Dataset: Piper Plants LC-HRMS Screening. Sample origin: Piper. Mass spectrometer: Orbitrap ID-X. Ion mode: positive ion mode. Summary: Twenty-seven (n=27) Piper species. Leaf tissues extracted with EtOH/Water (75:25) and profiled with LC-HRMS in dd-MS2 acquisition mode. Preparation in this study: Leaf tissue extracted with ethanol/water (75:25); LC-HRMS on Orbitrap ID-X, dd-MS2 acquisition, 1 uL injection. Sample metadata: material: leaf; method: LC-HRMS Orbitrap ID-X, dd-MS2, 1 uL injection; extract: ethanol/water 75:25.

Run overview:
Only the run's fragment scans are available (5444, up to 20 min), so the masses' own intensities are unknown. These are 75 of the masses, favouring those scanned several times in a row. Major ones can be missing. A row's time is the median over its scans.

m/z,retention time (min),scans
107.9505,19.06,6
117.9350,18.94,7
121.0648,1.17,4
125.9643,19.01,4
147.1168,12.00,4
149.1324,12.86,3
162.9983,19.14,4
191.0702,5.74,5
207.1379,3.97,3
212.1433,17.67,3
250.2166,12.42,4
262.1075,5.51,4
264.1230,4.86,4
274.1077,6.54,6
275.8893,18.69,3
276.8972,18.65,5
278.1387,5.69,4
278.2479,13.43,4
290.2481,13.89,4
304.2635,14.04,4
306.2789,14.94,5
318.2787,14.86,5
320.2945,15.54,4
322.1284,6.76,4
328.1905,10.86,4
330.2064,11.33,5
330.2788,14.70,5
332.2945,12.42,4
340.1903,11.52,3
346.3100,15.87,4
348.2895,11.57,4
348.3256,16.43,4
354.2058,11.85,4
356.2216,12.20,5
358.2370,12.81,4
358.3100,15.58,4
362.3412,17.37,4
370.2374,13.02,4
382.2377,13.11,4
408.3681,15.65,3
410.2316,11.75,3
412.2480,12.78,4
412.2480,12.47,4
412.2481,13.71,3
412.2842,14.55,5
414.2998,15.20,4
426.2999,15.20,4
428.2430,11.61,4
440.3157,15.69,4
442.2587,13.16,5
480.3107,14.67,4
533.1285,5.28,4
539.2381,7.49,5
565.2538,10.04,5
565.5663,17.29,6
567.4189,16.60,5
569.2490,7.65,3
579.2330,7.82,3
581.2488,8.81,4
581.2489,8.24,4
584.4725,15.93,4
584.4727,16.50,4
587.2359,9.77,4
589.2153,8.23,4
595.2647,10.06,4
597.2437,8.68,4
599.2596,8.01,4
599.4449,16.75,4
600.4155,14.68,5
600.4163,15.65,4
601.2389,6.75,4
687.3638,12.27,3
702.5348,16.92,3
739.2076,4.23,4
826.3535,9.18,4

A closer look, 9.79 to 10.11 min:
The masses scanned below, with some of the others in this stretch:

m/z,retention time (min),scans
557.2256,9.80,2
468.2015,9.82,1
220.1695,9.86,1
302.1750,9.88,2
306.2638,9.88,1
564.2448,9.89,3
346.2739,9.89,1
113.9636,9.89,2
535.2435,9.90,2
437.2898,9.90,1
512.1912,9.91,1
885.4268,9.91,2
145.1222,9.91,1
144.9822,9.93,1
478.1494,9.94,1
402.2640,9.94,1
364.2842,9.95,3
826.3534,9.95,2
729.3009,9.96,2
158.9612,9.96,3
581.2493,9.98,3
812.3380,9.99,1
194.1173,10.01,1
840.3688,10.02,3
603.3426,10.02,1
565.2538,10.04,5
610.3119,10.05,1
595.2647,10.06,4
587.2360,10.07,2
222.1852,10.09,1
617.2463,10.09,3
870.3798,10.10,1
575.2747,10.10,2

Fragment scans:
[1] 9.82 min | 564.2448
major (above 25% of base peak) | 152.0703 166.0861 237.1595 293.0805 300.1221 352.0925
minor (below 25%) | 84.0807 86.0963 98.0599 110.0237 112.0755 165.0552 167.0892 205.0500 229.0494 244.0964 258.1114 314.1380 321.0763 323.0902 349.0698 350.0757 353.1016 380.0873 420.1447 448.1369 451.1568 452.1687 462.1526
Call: Fragments with one fitting formula: 166.0861 C9H12NO2+, 152.0703 C8H10NO2+, 112.0755 C6H10NO+, 98.0599 C5H8NO+, 86.0963 C5H12N+.

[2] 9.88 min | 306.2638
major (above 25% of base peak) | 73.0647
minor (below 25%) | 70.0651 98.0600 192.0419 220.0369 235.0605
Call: Fragments with one fitting formula: 98.0600 C5H8NO+, 73.0647 C4H9O+. Ranked ion formulas (unconfirmed): C16H36NO4+ 0.37.

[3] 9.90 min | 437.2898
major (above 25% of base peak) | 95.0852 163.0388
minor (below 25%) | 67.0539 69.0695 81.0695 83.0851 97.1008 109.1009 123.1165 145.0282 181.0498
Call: C25H41O6+; most likely C25H40O6 as [M+H]+. No structure assigned. Estimated probability 0.98.
Annotated peaks:
  m/z 181.0498 C9H9O4+
  m/z 163.0388 C9H7O3+
  m/z 123.1165 C9H15+
  m/z 109.1009 C8H13+
  m/z 97.1008 C7H13+
  m/z 95.0852 C7H11+
  m/z 83.0851 C6H11+
  m/z 81.0695 C6H9+
  m/z 69.0695 C5H9+
  m/z 67.0539 C5H7+

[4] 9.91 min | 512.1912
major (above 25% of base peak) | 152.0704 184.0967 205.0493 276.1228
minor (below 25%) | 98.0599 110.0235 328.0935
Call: Level 4: C27H30NO9+.
Annotated peaks:
  m/z 276.1228 C15H18NO4+
  m/z 205.0493 C11H9O4+
  m/z 184.0967 C9H14NO3+
  m/z 152.0704 C8H10NO2+
  m/z 110.0235 C5H4NO2+
  m/z 98.0599 C5H8NO+

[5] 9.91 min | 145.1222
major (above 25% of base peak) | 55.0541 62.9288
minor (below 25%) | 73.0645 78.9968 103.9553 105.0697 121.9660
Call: The ion is C8H17O2+. Much of the strong signal is not assigned to this ion.

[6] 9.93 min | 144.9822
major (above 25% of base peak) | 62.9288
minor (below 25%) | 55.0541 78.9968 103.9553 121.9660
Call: Likely inorganic or metal-containing ion. Estimated probability 0.80.

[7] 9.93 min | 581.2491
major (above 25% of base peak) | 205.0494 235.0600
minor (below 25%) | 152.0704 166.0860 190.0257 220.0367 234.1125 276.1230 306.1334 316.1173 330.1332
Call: [M+H]+ of C31H36N2O9; a weak lead is COc1cc2c(cc1C1C(C(=O)N3CCCC3)C(c3cc4c(c(OC)c3OC)OCO4)C1C(=O)N1CCCC1)OCO2 or something close to it. Estimated probability 0.51.
Annotated peaks:
  m/z 316.1173 C17H18NO5+
  m/z 306.1334 C16H20NO5+
  m/z 276.1230 C15H18NO4+
  m/z 235.0600 C12H11O5+
  m/z 234.1125 C13H16NO3+
  m/z 205.0494 C11H9O4+
  m/z 166.0860 C9H12NO2+
  m/z 152.0704 C8H10NO2+
Chance of each structure for C31H36N2O9 [M+H]+:
  46% COc1cc2c(cc1C1C(C(=O)N3CCCC3)C(c3cc4c(c(OC)c3OC)OCO4)C1C(=O)N1CCCC1)OCO2
  54% something else

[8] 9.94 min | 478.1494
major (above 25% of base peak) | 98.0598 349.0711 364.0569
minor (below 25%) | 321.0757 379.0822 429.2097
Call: Ranked ion formulas (unconfirmed): C26H24NO8+ 0.76. Assuming C26H24NO8+: peaks explained: 349.0711 C20H13O6+, 321.0757 C19H13O5+, 98.0598 C5H8NO+.

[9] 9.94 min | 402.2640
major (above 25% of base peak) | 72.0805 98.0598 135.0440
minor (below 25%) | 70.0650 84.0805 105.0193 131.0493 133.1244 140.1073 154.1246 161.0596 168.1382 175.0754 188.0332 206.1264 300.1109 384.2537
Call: C24H36NO4+; most likely C24H35NO4 as [M+H]+. No structure assigned. Estimated probability 0.99. Class: Benzodioxoles.
Annotated peaks:
  m/z 384.2537 C24H34NO3+
  m/z 175.0754 C11H11O2+
  m/z 168.1382 C10H18NO+
  m/z 161.0596 C10H9O2+
  m/z 140.1073 C8H14NO+
  m/z 135.0440 C8H7O2+
  m/z 131.0493 C9H7O+
  m/z 98.0598 C5H8NO+
  m/z 84.0805 C5H10N+
  m/z 72.0805 C4H10N+
  m/z 70.0650 C4H8N+

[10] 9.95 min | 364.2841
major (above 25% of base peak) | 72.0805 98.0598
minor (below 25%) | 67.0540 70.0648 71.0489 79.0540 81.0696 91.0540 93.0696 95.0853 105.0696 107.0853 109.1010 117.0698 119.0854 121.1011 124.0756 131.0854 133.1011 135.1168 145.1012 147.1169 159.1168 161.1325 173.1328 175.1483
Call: C22H38NO3+; most likely C22H37NO3 as [M+H]+. No structure assigned. Estimated probability 0.73.
Annotated peaks:
  m/z 161.1325 C12H17+
  m/z 159.1168 C12H15+
  m/z 147.1169 C11H15+
  m/z 145.1012 C11H13+
  m/z 135.1168 C10H15+
  m/z 133.1011 C10H13+
  m/z 131.0854 C10H11+
  m/z 121.1011 C9H13+
  m/z 119.0854 C9H11+
  m/z 109.1010 C8H13+
  m/z 107.0853 C8H11+
  m/z 105.0696 C8H9+
  m/z 98.0598 C5H8NO+
  m/z 95.0853 C7H11+
  m/z 93.0696 C7H9+
  m/z 91.0540 C7H7+
  m/z 81.0696 C6H9+
  m/z 79.0540 C6H7+
  m/z 72.0805 C4H10N+
  m/z 70.0648 C4H8N+
  m/z 67.0540 C5H7+

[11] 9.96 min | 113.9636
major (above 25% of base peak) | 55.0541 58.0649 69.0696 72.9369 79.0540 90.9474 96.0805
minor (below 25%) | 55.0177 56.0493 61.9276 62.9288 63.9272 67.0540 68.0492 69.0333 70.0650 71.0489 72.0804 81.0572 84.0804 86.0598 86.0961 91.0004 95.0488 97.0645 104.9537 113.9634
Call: Unknown.

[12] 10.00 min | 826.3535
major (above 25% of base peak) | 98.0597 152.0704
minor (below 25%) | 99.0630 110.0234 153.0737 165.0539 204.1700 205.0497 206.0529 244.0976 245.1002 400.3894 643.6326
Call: Fragments with one fitting formula: 152.0704 C8H10NO2+, 98.0597 C5H8NO+.

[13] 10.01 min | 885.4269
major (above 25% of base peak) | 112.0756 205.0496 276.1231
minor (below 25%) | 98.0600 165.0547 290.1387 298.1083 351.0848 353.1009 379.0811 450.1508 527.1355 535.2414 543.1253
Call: Fragments with one fitting formula: 112.0756 C6H10NO+, 98.0600 C5H8NO+.

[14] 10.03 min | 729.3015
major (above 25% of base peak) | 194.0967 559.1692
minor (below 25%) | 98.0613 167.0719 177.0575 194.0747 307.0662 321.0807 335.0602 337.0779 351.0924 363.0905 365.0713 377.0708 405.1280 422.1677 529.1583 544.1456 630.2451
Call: Ranked ion formulas (unconfirmed): C40H45N2O11+ 0.16.

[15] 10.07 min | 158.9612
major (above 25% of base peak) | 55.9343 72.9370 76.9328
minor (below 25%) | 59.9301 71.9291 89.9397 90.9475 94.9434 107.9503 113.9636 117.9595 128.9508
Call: Likely inorganic or metal-containing ion. Estimated probability 0.80.

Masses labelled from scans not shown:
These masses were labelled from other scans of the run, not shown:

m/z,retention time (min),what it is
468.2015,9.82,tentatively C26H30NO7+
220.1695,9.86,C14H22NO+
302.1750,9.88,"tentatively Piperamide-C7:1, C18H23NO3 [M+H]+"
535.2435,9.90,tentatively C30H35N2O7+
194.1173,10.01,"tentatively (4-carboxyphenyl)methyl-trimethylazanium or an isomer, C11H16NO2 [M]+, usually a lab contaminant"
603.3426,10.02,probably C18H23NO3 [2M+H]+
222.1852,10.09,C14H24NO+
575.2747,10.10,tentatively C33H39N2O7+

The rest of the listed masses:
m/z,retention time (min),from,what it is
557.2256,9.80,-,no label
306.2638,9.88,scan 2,no label
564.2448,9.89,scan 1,no label
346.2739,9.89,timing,probably [M+H-H2O]+ of the molecule that gives 364.2842 (C22H37NO3)
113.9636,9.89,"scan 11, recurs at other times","no label (perhaps background, or a peak's tail)"
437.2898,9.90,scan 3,probably C25H40O6 [M+H]+
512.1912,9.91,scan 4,C27H30NO9+
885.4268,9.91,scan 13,no label
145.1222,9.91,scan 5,probably C8H17O2+ (the spectrum may be mixed)
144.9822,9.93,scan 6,probably an inorganic or metal-containing ion
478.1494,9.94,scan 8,no label
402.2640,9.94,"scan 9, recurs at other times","probably C24H35NO4 [M+H]+ (perhaps background, or a peak's tail)"
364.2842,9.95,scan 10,probably C22H37NO3 [M+H]+
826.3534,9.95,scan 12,no label
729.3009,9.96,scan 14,no label
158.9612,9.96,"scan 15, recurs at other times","probably an inorganic or metal-containing ion (perhaps background, or a peak's tail)"
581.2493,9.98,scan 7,"tentatively COc1cc2c(cc1C1C(C(=O)N3CCCC3)C(c3cc4c(c(OC)c3OC)OCO4)C1C(=O)N1CCCC1)OCO2 or an isomer, C31H36N2O9 [M+H]+"
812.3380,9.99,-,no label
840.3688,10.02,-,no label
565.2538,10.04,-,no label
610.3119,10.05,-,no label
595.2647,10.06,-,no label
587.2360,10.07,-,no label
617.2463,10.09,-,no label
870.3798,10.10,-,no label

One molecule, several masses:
- At 9.95 min, 2 masses probably come from one molecule, C22H37NO3: 364.2842 [M+H]+ and 346.2739 [M+H-H2O]+.